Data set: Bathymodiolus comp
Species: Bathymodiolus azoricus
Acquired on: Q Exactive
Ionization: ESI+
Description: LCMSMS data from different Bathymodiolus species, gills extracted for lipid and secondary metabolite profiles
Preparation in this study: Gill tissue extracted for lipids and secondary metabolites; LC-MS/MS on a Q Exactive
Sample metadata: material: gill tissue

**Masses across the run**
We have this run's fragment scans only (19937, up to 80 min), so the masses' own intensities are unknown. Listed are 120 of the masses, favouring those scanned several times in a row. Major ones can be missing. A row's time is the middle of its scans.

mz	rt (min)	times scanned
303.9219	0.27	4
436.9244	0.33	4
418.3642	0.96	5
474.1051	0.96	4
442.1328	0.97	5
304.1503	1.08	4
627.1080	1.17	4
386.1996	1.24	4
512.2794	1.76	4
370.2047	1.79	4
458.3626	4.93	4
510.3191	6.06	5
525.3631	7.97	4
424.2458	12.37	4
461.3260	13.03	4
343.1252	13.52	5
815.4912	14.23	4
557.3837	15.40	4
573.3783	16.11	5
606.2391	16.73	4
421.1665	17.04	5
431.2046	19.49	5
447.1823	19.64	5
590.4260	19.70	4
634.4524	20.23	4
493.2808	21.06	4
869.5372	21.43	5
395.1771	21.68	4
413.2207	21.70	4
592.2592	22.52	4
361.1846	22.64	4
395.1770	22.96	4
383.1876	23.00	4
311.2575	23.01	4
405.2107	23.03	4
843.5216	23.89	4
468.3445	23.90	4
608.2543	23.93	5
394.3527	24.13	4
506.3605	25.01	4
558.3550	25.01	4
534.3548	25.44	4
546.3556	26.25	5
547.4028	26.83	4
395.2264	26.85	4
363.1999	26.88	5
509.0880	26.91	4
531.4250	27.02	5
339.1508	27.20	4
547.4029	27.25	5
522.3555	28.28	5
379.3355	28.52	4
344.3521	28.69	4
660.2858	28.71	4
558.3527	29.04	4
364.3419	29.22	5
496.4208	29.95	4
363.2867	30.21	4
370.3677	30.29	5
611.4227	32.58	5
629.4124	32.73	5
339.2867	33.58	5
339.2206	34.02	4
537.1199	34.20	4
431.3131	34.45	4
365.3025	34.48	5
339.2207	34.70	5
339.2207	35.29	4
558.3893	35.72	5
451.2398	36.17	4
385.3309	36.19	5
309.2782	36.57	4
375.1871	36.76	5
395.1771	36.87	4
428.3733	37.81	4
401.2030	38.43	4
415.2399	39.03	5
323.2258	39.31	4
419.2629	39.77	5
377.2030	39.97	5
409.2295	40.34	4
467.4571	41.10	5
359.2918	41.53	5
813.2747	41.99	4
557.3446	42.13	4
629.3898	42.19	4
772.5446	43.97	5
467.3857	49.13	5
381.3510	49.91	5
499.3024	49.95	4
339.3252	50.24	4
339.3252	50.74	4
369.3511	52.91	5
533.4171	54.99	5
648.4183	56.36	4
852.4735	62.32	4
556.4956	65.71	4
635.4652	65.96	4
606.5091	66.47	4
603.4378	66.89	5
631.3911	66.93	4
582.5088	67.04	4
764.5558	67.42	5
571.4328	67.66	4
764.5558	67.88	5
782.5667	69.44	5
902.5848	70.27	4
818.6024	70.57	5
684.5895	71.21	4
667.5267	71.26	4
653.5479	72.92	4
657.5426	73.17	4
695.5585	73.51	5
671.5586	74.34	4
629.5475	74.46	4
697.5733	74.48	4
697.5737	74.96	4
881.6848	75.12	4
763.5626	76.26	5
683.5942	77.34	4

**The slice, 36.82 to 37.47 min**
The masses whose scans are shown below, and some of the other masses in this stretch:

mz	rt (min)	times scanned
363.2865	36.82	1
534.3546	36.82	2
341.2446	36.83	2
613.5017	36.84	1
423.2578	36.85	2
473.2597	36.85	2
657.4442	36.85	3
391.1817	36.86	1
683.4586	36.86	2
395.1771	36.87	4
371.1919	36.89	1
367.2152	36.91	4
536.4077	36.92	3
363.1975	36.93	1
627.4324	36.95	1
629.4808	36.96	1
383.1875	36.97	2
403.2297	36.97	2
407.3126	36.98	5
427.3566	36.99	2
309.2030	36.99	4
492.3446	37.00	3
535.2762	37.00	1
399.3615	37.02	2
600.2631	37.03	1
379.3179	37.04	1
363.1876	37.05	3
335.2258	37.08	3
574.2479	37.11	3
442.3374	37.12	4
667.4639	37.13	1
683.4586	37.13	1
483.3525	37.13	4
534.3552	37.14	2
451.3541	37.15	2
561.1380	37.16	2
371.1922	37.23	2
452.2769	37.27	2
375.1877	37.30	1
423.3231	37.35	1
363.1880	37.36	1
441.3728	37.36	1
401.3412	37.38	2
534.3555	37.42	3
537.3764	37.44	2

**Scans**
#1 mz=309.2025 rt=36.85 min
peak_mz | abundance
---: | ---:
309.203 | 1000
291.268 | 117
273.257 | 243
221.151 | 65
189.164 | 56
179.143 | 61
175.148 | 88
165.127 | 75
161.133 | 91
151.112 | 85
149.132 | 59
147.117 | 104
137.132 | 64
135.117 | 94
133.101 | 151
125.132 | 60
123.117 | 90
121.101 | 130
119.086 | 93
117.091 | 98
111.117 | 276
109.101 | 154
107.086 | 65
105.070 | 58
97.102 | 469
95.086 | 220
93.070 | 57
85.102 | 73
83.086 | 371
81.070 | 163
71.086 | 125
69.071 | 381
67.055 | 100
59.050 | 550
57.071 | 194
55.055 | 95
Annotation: Tentative composition C16H30NaO4+. Estimated probability 0.64.
Annotated peaks: m/z 309.203 C16H30NaO4+ (precursor); m/z 221.151 C12H22NaO2+ (C4H8O2 lost); m/z 189.164 C14H21+; m/z 179.143 C12H19O+; m/z 175.148 C13H19+; m/z 165.127 C11H17O+; m/z 161.133 C12H17+; m/z 151.112 C10H15O+; m/z 147.117 C11H15+; m/z 137.132 C10H17+; m/z 135.117 C10H15+; m/z 133.101 C10H13+; m/z 125.132 C9H17+; m/z 123.117 C9H15+; m/z 121.101 C9H13+; m/z 119.086 C9H11+; m/z 117.091 C6H13O2+; m/z 111.117 C8H15+; m/z 109.101 C8H13+; m/z 107.086 C8H11+; m/z 105.070 C8H9+; m/z 97.102 C7H13+; m/z 95.086 C7H11+; m/z 93.070 C7H9+; m/z 85.102 C6H13+; m/z 83.086 C6H11+; m/z 81.070 C6H9+; m/z 71.086 C5H11+; m/z 69.071 C5H9+; m/z 67.055 C5H7+; m/z 59.050 C3H7O+; m/z 57.071 C4H9+; m/z 55.055 C4H7+
Candidates for C16H30O4 [M+Na]+, with the chance of each: 3-butanoyloxydodecanoic acid, CCCCCCCCCC(CC(=O)O)OC(=O)CCC, p=20%; not listed, p=80%

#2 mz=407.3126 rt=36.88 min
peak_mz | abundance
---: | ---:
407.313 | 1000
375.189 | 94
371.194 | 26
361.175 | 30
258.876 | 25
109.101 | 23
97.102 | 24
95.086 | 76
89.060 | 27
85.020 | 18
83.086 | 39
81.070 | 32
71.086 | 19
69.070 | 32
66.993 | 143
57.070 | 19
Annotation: Composition C23H44NaO4+; not identified further. This ion alone may not settle the call.

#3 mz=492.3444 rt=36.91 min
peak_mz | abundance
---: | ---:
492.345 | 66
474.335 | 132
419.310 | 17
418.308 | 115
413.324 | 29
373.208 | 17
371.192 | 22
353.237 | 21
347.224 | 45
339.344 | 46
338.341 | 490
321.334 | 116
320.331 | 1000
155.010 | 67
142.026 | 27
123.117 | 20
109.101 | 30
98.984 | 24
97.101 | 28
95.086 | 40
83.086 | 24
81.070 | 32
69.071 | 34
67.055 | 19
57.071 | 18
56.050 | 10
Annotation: Composition C25H51NO6P+; not identified further.

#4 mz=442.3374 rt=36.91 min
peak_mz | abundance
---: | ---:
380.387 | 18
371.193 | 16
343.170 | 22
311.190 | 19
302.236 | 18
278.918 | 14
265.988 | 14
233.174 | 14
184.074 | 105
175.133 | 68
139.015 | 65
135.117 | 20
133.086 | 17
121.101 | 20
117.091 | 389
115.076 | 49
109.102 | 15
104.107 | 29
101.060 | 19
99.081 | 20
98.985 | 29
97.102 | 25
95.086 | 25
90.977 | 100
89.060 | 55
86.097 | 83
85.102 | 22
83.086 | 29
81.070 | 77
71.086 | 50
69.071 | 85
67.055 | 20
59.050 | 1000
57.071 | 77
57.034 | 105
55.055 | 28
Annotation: [M+NH4]+ of C21H44O8; probably PPG (7), CC(O)COC(C)COC(C)COC(C)COC(C)COC(C)COC(C)CO or a near isomer. Estimated probability 0.90.
Annotated peaks: m/z 175.133 C9H19O3+; m/z 117.091 C6H13O2+; m/z 115.076 C6H11O2+; m/z 89.060 C4H9O2+; m/z 81.070 C6H9+; m/z 71.086 C5H11+; m/z 69.071 C5H9+; m/z 59.050 C3H7O+; m/z 57.071 C4H9+; m/z 57.034 C3H5O+
Candidates for C21H44O8 [M+NH4]+, with the chance of each: PPG (7), CC(O)COC(C)COC(C)COC(C)COC(C)COC(C)COC(C)CO, p=33%; CC(O)COCC(C)OCC(C)OCC(C)OCC(C)OCC(C)OCC(C)O, p=6%; not listed, p=61%

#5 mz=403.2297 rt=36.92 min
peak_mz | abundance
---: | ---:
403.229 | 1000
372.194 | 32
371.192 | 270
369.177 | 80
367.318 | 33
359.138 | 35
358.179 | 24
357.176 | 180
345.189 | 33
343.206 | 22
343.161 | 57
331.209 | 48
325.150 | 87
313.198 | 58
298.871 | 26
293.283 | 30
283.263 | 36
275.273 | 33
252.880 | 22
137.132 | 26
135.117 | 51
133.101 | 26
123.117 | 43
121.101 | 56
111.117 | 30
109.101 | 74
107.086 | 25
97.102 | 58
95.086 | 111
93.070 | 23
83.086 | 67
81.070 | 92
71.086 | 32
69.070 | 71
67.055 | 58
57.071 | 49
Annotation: Reads as metal adduct ion. Estimated probability 0.53.

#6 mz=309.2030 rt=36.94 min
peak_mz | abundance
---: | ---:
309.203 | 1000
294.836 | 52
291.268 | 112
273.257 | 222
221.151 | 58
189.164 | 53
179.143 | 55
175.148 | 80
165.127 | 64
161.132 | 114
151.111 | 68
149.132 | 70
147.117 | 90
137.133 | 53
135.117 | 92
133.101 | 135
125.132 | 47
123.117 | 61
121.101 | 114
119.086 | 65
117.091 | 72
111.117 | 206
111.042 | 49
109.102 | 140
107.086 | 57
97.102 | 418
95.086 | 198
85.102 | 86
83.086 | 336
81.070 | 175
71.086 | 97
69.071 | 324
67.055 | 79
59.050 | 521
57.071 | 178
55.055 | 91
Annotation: Tentative composition C16H30NaO4+. Estimated probability 0.64.
Annotated peaks: m/z 309.203 C16H30NaO4+ (precursor); m/z 189.164 C14H21+; m/z 179.143 C12H19O+; m/z 175.148 C13H19+; m/z 165.127 C11H17O+; m/z 161.132 C12H17+; m/z 151.111 C10H15O+; m/z 149.132 C11H17+; m/z 147.117 C11H15+; m/z 137.133 C10H17+; m/z 135.117 C10H15+; m/z 133.101 C10H13+; m/z 125.132 C9H17+; m/z 123.117 C9H15+; m/z 121.101 C9H13+; m/z 119.086 C9H11+; m/z 117.091 C6H13O2+; m/z 111.117 C8H15+; m/z 111.042 C4H8NaO2+; m/z 109.102 C8H13+; m/z 107.086 C8H11+; m/z 97.102 C7H13+; m/z 95.086 C7H11+; m/z 85.102 C6H13+; m/z 83.086 C6H11+; m/z 81.070 C6H9+; m/z 71.086 C5H11+; m/z 69.071 C5H9+; m/z 67.055 C5H7+; m/z 59.050 C3H7O+; m/z 57.071 C4H9+; m/z 55.055 C4H7+
Candidates for C16H30O4 [M+Na]+, with the chance of each: 3-butanoyloxydodecanoic acid, CCCCCCCCCC(CC(=O)O)OC(=O)CCC, p=20%; not listed, p=80%

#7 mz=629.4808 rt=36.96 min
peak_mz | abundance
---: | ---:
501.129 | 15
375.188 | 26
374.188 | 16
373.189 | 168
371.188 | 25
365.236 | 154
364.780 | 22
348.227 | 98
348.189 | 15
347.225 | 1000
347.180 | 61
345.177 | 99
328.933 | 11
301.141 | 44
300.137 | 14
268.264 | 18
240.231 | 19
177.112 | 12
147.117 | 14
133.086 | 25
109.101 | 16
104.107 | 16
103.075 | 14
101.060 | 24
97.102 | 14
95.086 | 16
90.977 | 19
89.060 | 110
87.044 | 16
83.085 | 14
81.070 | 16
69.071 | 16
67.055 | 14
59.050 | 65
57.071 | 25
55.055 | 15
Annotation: By mass alone: 89.060 C4H9O2+, 59.050 C3H7O+. No formula scored well. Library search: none.

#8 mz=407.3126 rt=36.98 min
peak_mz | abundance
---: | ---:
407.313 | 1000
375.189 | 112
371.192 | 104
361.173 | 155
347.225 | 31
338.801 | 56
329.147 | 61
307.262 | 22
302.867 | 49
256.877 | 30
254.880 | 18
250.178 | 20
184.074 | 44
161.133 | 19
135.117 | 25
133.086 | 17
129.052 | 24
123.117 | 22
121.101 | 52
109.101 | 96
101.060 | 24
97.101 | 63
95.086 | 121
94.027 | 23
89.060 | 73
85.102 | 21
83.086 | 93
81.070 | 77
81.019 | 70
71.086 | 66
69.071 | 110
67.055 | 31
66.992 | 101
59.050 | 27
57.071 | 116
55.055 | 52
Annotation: Tentative composition C23H44NaO4+. This ion alone may not settle the call. Estimated probability 0.63.
Annotated peaks: m/z 407.313 C23H44NaO4+ (precursor); m/z 307.262 C18H36NaO2+; m/z 161.133 C12H17+; m/z 135.117 C10H15+; m/z 129.052 C4H10NaO3+; m/z 123.117 C9H15+; m/z 121.101 C9H13+; m/z 109.101 C8H13+; m/z 101.060 C5H9O2+; m/z 97.101 C7H13+; m/z 95.086 C7H11+; m/z 85.102 C6H13+; m/z 83.086 C6H11+; m/z 81.070 C6H9+; m/z 71.086 C5H11+; m/z 69.071 C5H9+; m/z 67.055 C5H7+; m/z 59.050 C3H7O+; m/z 57.071 C4H9+; m/z 55.055 C4H7+

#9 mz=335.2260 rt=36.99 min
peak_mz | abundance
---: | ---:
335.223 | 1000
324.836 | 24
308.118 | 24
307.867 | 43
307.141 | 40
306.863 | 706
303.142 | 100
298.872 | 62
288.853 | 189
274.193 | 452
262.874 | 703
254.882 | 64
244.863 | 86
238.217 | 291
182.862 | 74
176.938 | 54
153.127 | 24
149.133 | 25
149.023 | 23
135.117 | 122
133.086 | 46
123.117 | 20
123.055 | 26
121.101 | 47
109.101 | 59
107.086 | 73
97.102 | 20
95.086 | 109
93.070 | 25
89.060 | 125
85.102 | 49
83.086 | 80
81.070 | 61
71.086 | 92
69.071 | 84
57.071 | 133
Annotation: By mass alone: 135.117 C10H15+, 121.101 C9H13+, 109.101 C8H13+, 107.086 C8H11+, 95.086 C7H11+, 89.060 C4H9O2+, 85.102 C6H13+, 83.086 C6H11+, 81.070 C6H9+, 71.086 C5H11+, 69.071 C5H9+. No formula scored well. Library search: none.

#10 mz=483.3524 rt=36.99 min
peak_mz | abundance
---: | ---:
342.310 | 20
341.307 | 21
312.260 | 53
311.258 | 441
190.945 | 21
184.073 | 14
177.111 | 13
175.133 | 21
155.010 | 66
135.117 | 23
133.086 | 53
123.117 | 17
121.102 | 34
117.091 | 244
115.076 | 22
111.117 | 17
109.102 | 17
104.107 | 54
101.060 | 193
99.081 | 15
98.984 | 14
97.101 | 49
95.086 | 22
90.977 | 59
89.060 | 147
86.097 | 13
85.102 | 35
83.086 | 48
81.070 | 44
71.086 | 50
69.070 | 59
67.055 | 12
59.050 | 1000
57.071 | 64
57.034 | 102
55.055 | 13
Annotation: [M+H]+ of C24H50O9; probably PPG (8), CC(O)COC(C)COC(C)COC(C)COC(C)COC(C)COC(C)COC(C)CO or a near isomer. Estimated probability 0.81. Likely class: Organooxygen compounds.
Annotated peaks: m/z 133.086 C6H13O3+; m/z 117.091 C6H13O2+; m/z 101.060 C5H9O2+; m/z 97.101 C7H13+; m/z 89.060 C4H9O2+; m/z 83.086 C6H11+; m/z 81.070 C6H9+; m/z 71.086 C5H11+; m/z 69.070 C5H9+; m/z 59.050 C3H7O+; m/z 57.071 C4H9+; m/z 57.034 C3H5O+
Candidates for C24H50O9 [M+H]+, with the chance of each: PPG (8), CC(O)COC(C)COC(C)COC(C)COC(C)COC(C)COC(C)COC(C)CO, p=23%; CC(O)COC(C)COC(C)COC(C)COCC(C)OCC(C)OCC(C)OCC(C)O, p=13%; not listed, p=64%

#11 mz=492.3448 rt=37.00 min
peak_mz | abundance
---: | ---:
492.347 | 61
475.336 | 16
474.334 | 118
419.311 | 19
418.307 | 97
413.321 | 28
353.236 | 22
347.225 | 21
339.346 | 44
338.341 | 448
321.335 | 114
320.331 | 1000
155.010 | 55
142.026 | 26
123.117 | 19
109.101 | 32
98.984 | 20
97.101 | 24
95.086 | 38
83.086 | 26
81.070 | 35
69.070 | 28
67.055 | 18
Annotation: Composition C25H51NO6P+; not identified further.

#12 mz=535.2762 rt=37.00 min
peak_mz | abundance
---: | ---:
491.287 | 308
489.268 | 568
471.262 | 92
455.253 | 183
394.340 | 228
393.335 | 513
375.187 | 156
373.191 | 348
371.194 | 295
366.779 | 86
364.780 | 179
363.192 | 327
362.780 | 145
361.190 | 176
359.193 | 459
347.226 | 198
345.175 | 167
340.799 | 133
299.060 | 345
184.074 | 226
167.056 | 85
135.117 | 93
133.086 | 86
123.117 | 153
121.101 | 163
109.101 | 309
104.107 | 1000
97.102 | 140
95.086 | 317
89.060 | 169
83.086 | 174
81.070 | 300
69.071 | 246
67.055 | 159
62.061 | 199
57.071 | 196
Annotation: Losses from the precursor: CO2 to 491.287. By mass alone: 135.117 C10H15+, 133.086 C6H13O3+, 123.117 C9H15+, 121.101 C9H13+, 109.101 C8H13+, 104.107 C5H14NO+, 97.102 C7H13+, 95.086 C7H11+, 89.060 C4H9O2+, 83.086 C6H11+, 81.070 C6H9+, 69.071 C5H9+, 67.055 C5H7+, 62.061 C2H8NO+, 57.071 C4H9+. No formula scored well. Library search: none.

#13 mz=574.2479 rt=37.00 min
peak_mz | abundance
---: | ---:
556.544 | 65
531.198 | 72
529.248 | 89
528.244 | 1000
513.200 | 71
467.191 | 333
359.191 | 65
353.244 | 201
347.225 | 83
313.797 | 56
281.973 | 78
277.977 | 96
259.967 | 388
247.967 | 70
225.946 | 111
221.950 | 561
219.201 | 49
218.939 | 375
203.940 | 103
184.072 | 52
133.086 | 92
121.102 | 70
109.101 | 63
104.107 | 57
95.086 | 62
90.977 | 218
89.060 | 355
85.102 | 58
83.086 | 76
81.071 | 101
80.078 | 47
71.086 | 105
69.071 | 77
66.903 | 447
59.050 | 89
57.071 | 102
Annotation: Losses from the precursor: CH2O2 to 528.244. By mass alone: 133.086 C6H13O3+, 121.102 C9H13+, 109.101 C8H13+, 104.107 C5H14NO+, 95.086 C7H11+, 89.060 C4H9O2+, 85.102 C6H13+, 83.086 C6H11+, 81.071 C6H9+, 71.086 C5H11+, 69.071 C5H9+, 59.050 C3H7O+. No formula scored well. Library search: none.

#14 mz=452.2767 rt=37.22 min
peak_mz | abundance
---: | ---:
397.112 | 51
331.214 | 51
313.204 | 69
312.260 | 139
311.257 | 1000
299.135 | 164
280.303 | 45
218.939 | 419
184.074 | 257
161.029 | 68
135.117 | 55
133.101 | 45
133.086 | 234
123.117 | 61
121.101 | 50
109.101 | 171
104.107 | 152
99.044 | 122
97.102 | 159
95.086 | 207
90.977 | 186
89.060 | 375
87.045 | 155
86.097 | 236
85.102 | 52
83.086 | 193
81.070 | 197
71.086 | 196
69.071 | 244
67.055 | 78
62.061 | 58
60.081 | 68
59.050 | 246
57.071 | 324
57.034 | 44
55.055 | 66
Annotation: Composition C21H43NO7P+; not identified further. Estimated probability 0.99. Likely class: Glycerophospholipids.
Annotated peaks: m/z 184.074 C5H15NO4P+; m/z 135.117 C10H15+; m/z 133.101 C10H13+; m/z 133.086 C6H13O3+; m/z 123.117 C9H15+; m/z 121.101 C9H13+; m/z 109.101 C8H13+; m/z 104.107 C5H14NO+; m/z 99.044 C5H7O2+; m/z 97.102 C7H13+; m/z 95.086 C7H11+; m/z 89.060 C4H9O2+; m/z 87.045 C4H7O2+; m/z 86.097 C5H12N+; m/z 85.102 C6H13+; m/z 83.086 C6H11+; m/z 81.070 C6H9+; m/z 71.086 C5H11+; m/z 69.071 C5H9+; m/z 67.055 C5H7+; m/z 62.061 C2H8NO+; m/z 60.081 C3H10N+; m/z 59.050 C3H7O+; m/z 57.071 C4H9+; m/z 57.034 C3H5O+; m/z 55.055 C4H7+

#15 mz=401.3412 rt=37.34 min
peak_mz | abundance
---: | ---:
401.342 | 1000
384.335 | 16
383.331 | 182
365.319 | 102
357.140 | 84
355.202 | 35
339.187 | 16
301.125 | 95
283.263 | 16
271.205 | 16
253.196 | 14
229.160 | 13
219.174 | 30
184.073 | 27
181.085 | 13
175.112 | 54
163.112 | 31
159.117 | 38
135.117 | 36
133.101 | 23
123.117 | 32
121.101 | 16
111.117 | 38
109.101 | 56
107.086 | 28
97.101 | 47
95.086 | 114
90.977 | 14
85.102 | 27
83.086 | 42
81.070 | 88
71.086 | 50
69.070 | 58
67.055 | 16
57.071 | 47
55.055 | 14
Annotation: [M+H]+ of C27H44O2; probably 7-Oxocholesterol, CC(C)CCCC(C)C1CCC2C3C(=O)C=C4CC(O)CCC4(C)C3CCC12C or a near isomer. Estimated probability 0.81.
Annotated peaks: m/z 401.342 C27H45O2+ (precursor); m/z 383.331 C27H43O+ (H2O lost); m/z 283.263 C18H35O2+; m/z 229.160 C16H21O+; m/z 219.174 C15H23O+; m/z 175.112 C12H15O+; m/z 163.112 C11H15O+; m/z 159.117 C12H15+; m/z 135.117 C10H15+; m/z 133.101 C10H13+; m/z 123.117 C9H15+; m/z 121.101 C9H13+; m/z 111.117 C8H15+; m/z 109.101 C8H13+; m/z 107.086 C8H11+; m/z 97.101 C7H13+; m/z 95.086 C7H11+; m/z 85.102 C6H13+; m/z 83.086 C6H11+; m/z 81.070 C6H9+; m/z 71.086 C5H11+; m/z 69.070 C5H9+; m/z 67.055 C5H7+; m/z 57.071 C4H9+; m/z 55.055 C4H7+
Candidates for C27H44O2 [M+H]+, with the chance of each: 7-Oxocholesterol, CC(C)CCCC(C)C1CCC2C3C(=O)C=C4CC(O)CCC4(C)C3CCC12C, p=37%; 5.alpha.Cholest-7-ene-3.beta.ol-6-one, CC(C)CCCC(C)C1CCC2C3=CC(=O)C4CC(O)CCC4(C)C3CCC21C, p=12%; 7-Dehydrocholesterol 5,6-oxide, CC(C)CCCC(C)C1CCC2C3=CC4OC45CC(O)CCC5(C)C3CCC21C, p=12%; C=C1CC(O)C(O)CC1=CC=C1CCCC2(C)C1CCC2C(C)CCCC(C)C, p=5%; CC(C)CCCC(C)C1CCC2C3CC4=C5C(O4)C(O)CCC5(C)C3CCC12C, p=5%; not listed, p=29%

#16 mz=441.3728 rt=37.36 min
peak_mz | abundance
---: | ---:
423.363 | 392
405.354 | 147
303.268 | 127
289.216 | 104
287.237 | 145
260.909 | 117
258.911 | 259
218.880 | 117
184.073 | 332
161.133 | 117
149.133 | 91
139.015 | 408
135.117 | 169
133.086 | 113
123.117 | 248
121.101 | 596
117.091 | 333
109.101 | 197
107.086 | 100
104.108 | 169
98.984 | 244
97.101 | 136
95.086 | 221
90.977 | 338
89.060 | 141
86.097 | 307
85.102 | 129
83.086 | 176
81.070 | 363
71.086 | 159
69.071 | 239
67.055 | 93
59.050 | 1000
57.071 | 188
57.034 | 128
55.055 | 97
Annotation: Losses from the precursor: H2O to 423.363, 2 H2O to 405.354. By mass alone: 161.133 C12H17+, 149.133 C11H17+, 133.086 C6H13O3+, 123.117 C9H15+, 121.101 C9H13+, 117.091 C6H13O2+, 109.101 C8H13+, 107.086 C8H11+, 104.108 C5H14NO+, 97.101 C7H13+, 95.086 C7H11+, 89.060 C4H9O2+, 86.097 C5H12N+, 85.102 C6H13+, 83.086 C6H11+, 81.070 C6H9+, 71.086 C5H11+, 69.071 C5H9+, 67.055 C5H7+, 59.050 C3H7O+, 57.034 C3H5O+, 55.055 C4H7+. No formula scored well. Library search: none.

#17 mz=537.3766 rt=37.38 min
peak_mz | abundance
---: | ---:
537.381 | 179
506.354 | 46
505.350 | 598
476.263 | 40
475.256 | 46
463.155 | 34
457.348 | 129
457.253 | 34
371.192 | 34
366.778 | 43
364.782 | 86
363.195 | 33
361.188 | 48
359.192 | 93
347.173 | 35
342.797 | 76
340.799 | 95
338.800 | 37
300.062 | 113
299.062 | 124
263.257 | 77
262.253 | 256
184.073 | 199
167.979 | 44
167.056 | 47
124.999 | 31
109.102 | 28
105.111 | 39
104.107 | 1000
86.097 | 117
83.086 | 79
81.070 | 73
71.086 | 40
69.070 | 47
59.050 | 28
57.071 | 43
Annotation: By mass alone: 104.107 C5H14NO+, 86.097 C5H12N+, 83.086 C6H11+, 81.070 C6H9+. No formula scored well. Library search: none.

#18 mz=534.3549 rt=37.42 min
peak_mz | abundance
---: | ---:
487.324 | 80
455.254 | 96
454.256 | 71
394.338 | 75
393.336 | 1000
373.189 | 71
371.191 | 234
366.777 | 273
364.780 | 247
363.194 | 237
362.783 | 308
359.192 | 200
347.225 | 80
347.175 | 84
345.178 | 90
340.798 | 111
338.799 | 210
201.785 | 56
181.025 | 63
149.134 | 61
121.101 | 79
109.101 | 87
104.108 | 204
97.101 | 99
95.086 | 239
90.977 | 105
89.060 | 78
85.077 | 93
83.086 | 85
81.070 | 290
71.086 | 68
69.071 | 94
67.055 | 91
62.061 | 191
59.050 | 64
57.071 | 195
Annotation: Level 3: LPE 22:2 | C27H52NO7P | [M+H]+.
Annotated peaks: m/z 393.336 C25H45O3+; m/z 363.194 C17H32O6P+; m/z 149.134 C11H17+; m/z 121.101 C9H13+; m/z 109.101 C8H13+; m/z 97.101 C7H13+; m/z 95.086 C7H11+; m/z 83.086 C6H11+; m/z 81.070 C6H9+; m/z 71.086 C5H11+; m/z 69.071 C5H9+; m/z 67.055 C5H7+; m/z 62.061 C2H8NO+; m/z 59.050 C3H7O+; m/z 57.071 C4H9+

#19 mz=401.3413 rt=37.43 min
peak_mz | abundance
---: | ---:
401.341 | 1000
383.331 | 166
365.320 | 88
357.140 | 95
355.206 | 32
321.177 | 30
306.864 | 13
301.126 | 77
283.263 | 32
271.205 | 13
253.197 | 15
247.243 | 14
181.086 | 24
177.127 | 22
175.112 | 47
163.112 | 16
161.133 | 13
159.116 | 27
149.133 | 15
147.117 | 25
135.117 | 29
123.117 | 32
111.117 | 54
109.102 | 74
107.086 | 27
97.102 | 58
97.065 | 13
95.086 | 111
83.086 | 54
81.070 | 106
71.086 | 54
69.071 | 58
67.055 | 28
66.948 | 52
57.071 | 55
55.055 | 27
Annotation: Composition C27H45O2+; not identified further. Estimated probability 0.99.
Annotated peaks: m/z 401.341 C27H45O2+ (precursor); m/z 383.331 C27H43O+ (H2O lost); m/z 365.320 C27H41+ (2 H2O lost); m/z 283.263 C18H35O2+; m/z 271.205 C19H27O+; m/z 247.243 C18H31+; m/z 177.127 C12H17O+; m/z 175.112 C12H15O+; m/z 163.112 C11H15O+; m/z 161.133 C12H17+; m/z 159.116 C12H15+; m/z 149.133 C11H17+; m/z 147.117 C11H15+; m/z 135.117 C10H15+; m/z 123.117 C9H15+; m/z 111.117 C8H15+; m/z 109.102 C8H13+; m/z 107.086 C8H11+; m/z 97.102 C7H13+; m/z 97.065 C6H9O+; m/z 95.086 C7H11+; m/z 83.086 C6H11+; m/z 81.070 C6H9+; m/z 71.086 C5H11+; m/z 69.071 C5H9+; m/z 67.055 C5H7+; m/z 57.071 C4H9+; m/z 55.055 C4H7+

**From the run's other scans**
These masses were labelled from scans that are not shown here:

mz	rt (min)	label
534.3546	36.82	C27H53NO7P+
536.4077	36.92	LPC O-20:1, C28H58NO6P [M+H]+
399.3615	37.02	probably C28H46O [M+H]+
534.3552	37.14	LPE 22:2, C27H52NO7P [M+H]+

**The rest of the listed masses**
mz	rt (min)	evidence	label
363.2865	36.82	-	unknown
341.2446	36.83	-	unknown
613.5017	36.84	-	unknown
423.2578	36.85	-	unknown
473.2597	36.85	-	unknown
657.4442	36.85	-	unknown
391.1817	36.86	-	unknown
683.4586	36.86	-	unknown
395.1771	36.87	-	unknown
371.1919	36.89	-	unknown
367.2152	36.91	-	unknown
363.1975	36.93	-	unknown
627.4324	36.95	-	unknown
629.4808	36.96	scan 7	unknown
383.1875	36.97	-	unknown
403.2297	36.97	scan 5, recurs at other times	probably a metal adduct ion (perhaps background, or a peak's tail)
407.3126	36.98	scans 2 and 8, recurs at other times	probably C23H44NaO4+ (perhaps background, or a peak's tail)
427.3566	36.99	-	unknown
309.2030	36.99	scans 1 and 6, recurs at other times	tentatively C16H30NaO4+ (perhaps background, or a peak's tail)
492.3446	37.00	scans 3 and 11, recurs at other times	probably C25H51NO6P+ (perhaps background, or a peak's tail)
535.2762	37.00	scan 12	unknown
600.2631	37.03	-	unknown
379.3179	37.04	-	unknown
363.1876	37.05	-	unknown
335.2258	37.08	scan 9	unknown
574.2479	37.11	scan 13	unknown
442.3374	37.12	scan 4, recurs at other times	likely PPG (7) or an isomer, C21H44O8 [M+NH4]+, usually a lab contaminant (perhaps background, or a peak's tail)
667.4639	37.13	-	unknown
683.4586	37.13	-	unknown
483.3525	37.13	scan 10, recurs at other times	likely PPG (8) or an isomer, C24H50O9 [M+H]+, usually a lab contaminant (perhaps background, or a peak's tail)
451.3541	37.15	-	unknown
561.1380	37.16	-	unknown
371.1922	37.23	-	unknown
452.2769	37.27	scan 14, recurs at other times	C21H43NO7P+ (perhaps background, or a peak's tail)
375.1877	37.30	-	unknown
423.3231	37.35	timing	probably [M+Na]+ of the molecule that gives 401.3412 (likely 7-Oxocholesterol or an isomer)
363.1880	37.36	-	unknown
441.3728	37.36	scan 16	unknown
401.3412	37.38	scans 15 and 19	likely 7-Oxocholesterol or an isomer, C27H44O2 [M+H]+
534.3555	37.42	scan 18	LPE 22:2, C27H52NO7P [M+H]+
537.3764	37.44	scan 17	unknown

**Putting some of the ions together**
- At 37.38 min, 2 masses probably come from one molecule, likely 7-Oxocholesterol or an isomer (C27H44O2): 401.3412 [M+H]+ and 423.3231 [M+Na]+.